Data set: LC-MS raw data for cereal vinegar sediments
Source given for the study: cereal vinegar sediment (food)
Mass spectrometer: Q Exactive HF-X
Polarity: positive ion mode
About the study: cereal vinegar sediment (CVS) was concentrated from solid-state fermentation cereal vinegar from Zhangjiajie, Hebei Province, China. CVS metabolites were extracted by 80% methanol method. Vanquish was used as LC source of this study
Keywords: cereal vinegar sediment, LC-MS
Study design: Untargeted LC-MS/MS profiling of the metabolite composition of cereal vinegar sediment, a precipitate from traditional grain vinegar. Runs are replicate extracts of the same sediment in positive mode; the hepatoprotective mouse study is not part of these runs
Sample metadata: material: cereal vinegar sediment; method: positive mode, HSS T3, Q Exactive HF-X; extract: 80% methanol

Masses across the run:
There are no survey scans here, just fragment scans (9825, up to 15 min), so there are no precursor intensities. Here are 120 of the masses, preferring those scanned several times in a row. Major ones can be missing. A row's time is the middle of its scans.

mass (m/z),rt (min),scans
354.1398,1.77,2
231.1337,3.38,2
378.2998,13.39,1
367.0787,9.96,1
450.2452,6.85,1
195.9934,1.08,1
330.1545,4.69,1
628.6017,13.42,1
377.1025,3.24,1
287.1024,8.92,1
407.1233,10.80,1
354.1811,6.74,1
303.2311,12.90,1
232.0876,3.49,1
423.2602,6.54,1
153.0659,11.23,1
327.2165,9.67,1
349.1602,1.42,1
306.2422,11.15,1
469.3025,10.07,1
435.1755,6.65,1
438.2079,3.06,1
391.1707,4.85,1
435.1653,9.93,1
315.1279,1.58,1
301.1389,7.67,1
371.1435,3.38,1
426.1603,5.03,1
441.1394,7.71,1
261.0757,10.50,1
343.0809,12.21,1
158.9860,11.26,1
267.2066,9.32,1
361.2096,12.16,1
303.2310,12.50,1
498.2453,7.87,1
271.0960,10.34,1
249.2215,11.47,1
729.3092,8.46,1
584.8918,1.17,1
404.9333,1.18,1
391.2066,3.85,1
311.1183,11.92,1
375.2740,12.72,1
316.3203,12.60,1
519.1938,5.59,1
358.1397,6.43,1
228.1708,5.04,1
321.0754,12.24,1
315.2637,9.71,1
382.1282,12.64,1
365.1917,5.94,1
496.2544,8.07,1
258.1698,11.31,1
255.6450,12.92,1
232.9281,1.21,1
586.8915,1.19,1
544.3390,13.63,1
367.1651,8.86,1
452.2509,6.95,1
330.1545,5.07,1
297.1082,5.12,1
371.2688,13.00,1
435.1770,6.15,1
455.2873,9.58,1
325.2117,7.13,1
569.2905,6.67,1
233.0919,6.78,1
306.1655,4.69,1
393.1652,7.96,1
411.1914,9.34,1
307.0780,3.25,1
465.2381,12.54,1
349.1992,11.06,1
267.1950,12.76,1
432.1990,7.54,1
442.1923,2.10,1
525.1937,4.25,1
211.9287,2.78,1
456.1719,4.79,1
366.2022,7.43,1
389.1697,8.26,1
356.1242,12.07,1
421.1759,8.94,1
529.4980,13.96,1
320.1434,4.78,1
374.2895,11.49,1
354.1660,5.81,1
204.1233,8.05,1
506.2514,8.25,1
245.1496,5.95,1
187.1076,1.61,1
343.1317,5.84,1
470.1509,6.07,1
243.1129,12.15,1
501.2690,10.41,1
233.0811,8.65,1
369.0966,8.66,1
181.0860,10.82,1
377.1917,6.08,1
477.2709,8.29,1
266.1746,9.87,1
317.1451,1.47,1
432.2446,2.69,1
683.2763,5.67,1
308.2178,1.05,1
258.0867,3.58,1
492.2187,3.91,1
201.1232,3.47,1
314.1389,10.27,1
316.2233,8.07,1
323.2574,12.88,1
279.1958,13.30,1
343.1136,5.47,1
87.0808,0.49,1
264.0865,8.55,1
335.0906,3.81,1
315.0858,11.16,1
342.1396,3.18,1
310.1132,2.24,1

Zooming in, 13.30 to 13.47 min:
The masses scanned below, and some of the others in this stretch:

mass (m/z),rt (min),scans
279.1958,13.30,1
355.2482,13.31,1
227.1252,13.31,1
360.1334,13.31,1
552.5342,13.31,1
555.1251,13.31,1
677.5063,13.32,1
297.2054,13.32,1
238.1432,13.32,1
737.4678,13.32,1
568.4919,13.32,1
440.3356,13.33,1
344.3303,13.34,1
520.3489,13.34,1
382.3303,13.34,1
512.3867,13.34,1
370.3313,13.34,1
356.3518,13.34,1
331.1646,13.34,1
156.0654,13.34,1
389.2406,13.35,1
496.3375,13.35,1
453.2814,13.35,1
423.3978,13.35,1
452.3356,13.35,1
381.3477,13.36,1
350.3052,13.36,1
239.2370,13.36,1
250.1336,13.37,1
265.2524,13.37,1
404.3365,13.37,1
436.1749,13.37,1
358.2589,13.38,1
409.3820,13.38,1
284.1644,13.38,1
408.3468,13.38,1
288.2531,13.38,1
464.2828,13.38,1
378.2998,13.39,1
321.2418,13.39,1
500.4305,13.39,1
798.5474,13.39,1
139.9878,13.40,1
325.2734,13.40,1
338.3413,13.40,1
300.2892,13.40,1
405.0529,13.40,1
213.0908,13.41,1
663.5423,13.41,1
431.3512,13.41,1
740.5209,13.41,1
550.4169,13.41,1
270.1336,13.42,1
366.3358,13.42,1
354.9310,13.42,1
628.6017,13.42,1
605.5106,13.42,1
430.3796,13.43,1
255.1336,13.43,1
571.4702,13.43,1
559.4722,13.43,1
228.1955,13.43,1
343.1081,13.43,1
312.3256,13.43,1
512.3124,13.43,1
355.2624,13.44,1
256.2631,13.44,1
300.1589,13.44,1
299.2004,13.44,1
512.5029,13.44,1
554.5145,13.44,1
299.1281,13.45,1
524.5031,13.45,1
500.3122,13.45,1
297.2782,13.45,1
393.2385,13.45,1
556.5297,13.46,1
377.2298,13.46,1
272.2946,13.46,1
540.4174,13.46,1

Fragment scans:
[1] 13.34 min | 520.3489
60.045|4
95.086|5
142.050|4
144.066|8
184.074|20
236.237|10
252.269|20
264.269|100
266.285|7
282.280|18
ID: Tentative formulas, best first: C26H50NO9+ 0.30. Small ions: 144.066 C6H10NO3+.

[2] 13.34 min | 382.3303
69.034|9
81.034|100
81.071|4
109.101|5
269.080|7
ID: Tentatively furan-2-ylmethyl octadecanoate, CCCCCCCCCCCCCCCCCC(=O)OCc1ccco1 or a related isomer (C23H40O3, [M+NH4]+). (p = 0.50). Class: Fatty Acyls.
Chance of each structure for C23H40O3 [M+NH4]+:
furan-2-ylmethyl octadecanoate, CCCCCCCCCCCCCCCCCC(=O)OCc1ccco1 (35%)
other (65%)

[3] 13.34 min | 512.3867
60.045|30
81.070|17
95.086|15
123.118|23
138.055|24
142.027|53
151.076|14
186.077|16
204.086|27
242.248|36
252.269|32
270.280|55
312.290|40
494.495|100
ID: Best ion formula, uncertain: C29H55NO4P+. (p = 0.67)

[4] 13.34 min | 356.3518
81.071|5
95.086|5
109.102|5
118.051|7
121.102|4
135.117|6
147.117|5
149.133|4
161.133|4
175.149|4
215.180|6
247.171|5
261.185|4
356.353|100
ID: Assigned ions: 135.117 C10H15+, 95.086 C7H11+. Best ion formula, uncertain: C22H46NO2+. (p = 0.52)

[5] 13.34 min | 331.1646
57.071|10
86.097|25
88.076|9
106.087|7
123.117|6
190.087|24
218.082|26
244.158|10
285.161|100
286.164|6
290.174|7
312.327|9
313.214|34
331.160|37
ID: The ion is C18H23N2O4+. (p = 0.93)

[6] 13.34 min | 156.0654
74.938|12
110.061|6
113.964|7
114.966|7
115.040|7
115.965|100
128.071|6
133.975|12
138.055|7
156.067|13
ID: Best ion formula, uncertain: C7H10NO3+. This spectrum alone may not be enough to confirm it. Much of the strong signal is not assigned to this ion.

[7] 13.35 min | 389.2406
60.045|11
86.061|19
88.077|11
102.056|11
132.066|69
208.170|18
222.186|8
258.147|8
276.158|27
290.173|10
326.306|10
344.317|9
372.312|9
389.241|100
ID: Small ions: 132.066 C5H10NO3+, 102.056 C4H8NO2+, 88.077 C4H10NO+, 86.061 C4H8NO+, 60.045 C2H6NO+.

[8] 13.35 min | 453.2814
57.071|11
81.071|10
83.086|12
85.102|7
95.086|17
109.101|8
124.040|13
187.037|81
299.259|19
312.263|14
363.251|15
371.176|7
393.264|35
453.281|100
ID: Neutral losses: C2H8NO4P to 312.263. Small ions: 124.040 C6H6NO2+, 95.086 C7H11+, 83.086 C6H11+, 81.071 C6H9+, 57.071 C4H9+.

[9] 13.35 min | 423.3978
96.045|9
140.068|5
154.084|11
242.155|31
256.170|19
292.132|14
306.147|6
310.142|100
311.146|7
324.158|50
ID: Best ion formula, uncertain: C31H51+. This scan alone may not settle the call. Much of the strong signal is not assigned to this ion.

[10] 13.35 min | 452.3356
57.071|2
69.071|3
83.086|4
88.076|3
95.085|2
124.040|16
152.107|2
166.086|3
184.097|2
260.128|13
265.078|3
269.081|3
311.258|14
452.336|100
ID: Small ions: 124.040 C6H6NO2+, 88.076 C4H10NO+, 83.086 C6H11+, 69.071 C5H9+, 57.071 C4H9+.

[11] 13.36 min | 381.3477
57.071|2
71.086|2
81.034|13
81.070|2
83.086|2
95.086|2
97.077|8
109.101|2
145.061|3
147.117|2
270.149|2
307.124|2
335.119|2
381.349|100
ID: Tentative formulas, best first: C23H45N2O2+ 0.35. Small ions: 145.061 C5H9N2O3+, 97.077 C5H9N2+, 95.086 C7H11+, 81.070 C6H9+, 81.034 C5H5O+.

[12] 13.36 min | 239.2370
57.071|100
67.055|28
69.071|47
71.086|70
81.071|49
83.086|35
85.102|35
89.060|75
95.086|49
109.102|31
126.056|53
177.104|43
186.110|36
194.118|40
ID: Best ion formula, uncertain: C16H31O+. This scan alone may not settle the call. (p = 0.80)

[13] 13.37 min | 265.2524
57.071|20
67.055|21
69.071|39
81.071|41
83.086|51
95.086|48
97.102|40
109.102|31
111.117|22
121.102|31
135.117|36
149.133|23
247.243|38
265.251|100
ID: Peaks explained: 95.086 C7H11+, 83.086 C6H11+. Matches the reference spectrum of FA 18:1: C18H34O2, ion [M+H-H2O]+. Belongs to fatty acid.

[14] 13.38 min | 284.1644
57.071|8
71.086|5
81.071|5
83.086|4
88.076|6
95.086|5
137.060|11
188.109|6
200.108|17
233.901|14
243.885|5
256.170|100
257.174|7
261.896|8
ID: The ion is C18H22NO2+. (p = 0.99)

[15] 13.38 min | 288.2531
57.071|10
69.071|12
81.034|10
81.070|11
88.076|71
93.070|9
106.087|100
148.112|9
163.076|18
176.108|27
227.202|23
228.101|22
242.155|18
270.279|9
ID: Level 3: C16H33NO3 | [M+H]+ | Lauryl diethanolamide or isomer | CCCCCCCCCCCC(=O)N(CCO)CCO Chain, branch and double-bond positions are not determined. Class: Lipids and lipid-like molecules / Fatty Acyls.

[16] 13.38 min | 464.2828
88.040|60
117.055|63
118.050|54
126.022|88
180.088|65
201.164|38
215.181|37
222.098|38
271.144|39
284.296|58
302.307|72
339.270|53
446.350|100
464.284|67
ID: Best ion formula, uncertain: C26H42NO4S+. (p = 0.83)

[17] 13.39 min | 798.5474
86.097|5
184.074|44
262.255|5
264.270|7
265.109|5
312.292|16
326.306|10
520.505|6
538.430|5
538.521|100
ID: Likely formula C40H80NO12P ([M+H]+, ion C40H81NO12P+). (p = 0.95) Class: Sphingolipids.

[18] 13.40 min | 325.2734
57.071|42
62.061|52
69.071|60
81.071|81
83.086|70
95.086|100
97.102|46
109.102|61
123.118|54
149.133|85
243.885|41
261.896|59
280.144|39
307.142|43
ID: The ion is C20H37O3+. (p = 0.99).
Chance of each structure for C20H36O3 [M+H]+:
CC1(C)CCCC2(C)C1CCC(C)(O)C2CCC(C)(O)C1CO1 (6%)
other (94%)

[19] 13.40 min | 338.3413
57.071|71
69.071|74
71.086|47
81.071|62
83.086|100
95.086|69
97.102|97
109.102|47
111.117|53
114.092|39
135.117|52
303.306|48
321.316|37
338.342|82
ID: The ion is C22H44NO+. (p = 1.00) Class: Fatty Acyls.

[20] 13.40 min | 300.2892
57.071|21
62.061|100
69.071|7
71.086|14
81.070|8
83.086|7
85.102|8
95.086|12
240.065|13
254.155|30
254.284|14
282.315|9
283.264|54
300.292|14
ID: Fragment formulas: 283.264 C18H35O2+, 62.061 C2H8NO+, 57.071 C4H9+. Lipid: NAE 16:0 (C18H37NO2, [M+H]+).

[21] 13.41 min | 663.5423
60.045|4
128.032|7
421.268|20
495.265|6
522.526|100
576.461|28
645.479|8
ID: [M+H]+ of PE-Cer 34:0;O2, C36H75N2O6P. (p = 0.90)

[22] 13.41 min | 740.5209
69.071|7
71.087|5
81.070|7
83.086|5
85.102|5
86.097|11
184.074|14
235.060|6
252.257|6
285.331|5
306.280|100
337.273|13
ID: Tentatively LNAPE 18:2/N-18:2, CCCCCC=CCC=CCCCCCCCC(=O)NCCOP(=O)(O)OCC(O)COC(=O)CCCCCCCC=CCC=CCCCCC or a related isomer (C41H74NO8P, [M+H]+). (p = 0.55) Class: Glycerophospholipids.

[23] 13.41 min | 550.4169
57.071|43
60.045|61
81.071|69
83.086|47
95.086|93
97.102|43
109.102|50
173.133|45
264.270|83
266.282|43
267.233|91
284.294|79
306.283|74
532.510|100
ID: Small ions: 109.102 C8H13+, 95.086 C7H11+, 83.086 C6H11+, 81.071 C6H9+, 60.045 C2H6NO+.

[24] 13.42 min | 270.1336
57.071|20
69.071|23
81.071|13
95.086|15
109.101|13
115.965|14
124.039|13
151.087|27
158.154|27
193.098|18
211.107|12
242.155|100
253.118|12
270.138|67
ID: Best ion formula, uncertain: C13H20NO5+. Another ion of the same compound would help confirm this.

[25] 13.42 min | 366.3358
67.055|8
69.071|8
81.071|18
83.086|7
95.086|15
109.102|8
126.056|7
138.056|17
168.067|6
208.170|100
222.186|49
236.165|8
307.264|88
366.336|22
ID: The ion is C23H44NO2+. (p = 1.00)

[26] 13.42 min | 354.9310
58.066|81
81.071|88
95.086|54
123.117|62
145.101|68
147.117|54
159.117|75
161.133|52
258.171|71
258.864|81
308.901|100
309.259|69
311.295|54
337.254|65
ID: Small ions: 145.101 C11H13+, 123.117 C9H15+, 95.086 C7H11+, 81.071 C6H9+, 58.066 C3H8N+.

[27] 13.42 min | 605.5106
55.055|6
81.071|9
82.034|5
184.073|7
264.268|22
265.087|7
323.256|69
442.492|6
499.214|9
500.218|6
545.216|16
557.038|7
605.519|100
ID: Small ions: 81.071 C6H9+, 55.055 C4H7+.

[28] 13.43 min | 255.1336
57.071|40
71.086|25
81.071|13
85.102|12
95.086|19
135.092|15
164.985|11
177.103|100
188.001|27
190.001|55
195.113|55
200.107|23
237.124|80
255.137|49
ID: Likely formula C12H18N2O4 ([M+H]+, ion C12H19N2O4+). (p = 0.94)

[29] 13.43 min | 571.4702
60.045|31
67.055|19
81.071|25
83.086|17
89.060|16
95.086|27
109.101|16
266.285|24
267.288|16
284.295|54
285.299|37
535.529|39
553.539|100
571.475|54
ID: Small ions: 95.086 C7H11+, 83.086 C6H11+, 81.071 C6H9+, 67.055 C5H7+, 60.045 C2H6NO+.

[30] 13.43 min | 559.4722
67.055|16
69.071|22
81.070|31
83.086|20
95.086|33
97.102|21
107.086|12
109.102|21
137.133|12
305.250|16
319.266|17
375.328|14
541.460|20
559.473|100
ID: Best ion formula, uncertain: C34H64NaO4+. Another ion of the same compound would help confirm this. (p = 0.88)

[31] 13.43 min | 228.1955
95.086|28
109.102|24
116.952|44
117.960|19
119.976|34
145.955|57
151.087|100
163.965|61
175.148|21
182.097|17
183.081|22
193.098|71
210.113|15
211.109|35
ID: Best ion formula, uncertain: C13H26NO2+. Much of the strong signal is not assigned to this ion.

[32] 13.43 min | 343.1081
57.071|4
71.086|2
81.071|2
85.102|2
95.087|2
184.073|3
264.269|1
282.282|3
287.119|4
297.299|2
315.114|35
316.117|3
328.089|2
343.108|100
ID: Tentative formulas, best first: C21H15N2O3+ 0.24. Neutral losses: CO to 315.114. Small ions: 95.087 C7H11+, 71.086 C5H11+, 57.071 C4H9+.

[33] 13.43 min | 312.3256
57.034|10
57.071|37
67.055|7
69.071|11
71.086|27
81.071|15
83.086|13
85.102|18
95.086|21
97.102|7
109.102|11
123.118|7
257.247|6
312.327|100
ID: The ion is C20H42NO+. (p = 0.94)

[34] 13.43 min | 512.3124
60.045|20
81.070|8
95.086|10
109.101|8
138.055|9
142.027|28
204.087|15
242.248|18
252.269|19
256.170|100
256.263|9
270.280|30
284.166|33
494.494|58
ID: Small ions: 109.101 C8H13+, 95.086 C7H11+, 81.070 C6H9+, 60.045 C2H6NO+.

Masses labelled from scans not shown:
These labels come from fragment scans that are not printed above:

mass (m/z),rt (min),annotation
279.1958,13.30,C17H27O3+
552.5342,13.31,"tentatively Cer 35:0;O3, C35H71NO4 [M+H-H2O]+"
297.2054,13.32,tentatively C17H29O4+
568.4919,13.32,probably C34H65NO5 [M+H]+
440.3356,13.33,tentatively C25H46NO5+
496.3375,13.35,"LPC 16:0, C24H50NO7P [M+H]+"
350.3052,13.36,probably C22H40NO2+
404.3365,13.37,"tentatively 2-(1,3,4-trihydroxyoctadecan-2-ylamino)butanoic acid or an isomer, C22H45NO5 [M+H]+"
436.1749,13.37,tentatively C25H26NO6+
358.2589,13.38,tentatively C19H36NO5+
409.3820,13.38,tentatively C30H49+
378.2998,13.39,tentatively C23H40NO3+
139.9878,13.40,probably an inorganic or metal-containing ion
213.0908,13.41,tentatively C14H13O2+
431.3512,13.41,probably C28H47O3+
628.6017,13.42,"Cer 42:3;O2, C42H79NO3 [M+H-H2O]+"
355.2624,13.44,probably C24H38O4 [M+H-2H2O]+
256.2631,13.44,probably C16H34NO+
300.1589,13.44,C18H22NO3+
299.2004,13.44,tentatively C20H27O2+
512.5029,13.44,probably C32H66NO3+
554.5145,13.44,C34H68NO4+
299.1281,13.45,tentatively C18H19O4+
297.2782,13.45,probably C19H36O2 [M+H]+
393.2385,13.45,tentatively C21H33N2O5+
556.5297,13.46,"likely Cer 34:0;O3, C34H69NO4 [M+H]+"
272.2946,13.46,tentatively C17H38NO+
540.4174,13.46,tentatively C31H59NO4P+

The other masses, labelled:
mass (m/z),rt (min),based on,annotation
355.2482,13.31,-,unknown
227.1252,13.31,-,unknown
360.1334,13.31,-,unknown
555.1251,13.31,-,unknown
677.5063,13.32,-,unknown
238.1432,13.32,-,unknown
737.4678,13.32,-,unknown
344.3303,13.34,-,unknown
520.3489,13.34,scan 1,unknown
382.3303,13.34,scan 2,"tentatively furan-2-ylmethyl octadecanoate or an isomer, C23H40O3 [M+NH4]+"
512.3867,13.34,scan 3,tentatively C29H55NO4P+
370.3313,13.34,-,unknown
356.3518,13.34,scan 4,tentatively C22H46NO2+
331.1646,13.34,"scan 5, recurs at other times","C18H23N2O4+ (perhaps background, or a peak's tail)"
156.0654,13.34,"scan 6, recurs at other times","tentatively C7H10NO3+ (the spectrum may be mixed) (perhaps background, or a peak's tail)"
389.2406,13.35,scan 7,unknown
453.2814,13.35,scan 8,unknown
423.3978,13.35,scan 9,tentatively C31H51+ (the spectrum may be mixed)
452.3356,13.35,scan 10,unknown
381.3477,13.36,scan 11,unknown
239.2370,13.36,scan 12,tentatively C16H31O+
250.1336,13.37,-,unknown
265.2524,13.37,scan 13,"putatively FA 18:1, C18H34O2 [M+H-H2O]+"
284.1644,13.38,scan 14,C18H22NO2+
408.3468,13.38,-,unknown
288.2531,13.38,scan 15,"tentatively Lauryl diethanolamide or an isomer, C16H33NO3 [M+H]+, usually a lab contaminant"
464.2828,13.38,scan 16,tentatively C26H42NO4S+
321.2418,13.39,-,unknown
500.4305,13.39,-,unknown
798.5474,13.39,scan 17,probably C40H80NO12P [M+H]+
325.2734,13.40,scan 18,C20H37O3+
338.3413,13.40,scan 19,C22H44NO+
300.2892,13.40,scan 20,"NAE 16:0, C18H37NO2 [M+H]+"
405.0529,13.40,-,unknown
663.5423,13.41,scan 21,"PE-Cer 34:0;O2, C36H75N2O6P [M+H]+"
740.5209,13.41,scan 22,"tentatively LNAPE 18:2/N-18:2 or an isomer, C41H74NO8P [M+H]+"
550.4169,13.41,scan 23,unknown
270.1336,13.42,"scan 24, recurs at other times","tentatively C13H20NO5+ (perhaps background, or a peak's tail)"
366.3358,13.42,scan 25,C23H44NO2+
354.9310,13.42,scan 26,unknown
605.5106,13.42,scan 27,unknown
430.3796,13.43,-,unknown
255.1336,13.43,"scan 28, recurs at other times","probably C12H18N2O4 [M+H]+ (perhaps background, or a peak's tail)"
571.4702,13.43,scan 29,unknown
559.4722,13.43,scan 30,tentatively C34H64NaO4+
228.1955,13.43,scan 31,tentatively C13H26NO2+ (the spectrum may be mixed)
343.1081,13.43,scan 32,unknown
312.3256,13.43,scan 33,C20H42NO+
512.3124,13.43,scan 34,unknown
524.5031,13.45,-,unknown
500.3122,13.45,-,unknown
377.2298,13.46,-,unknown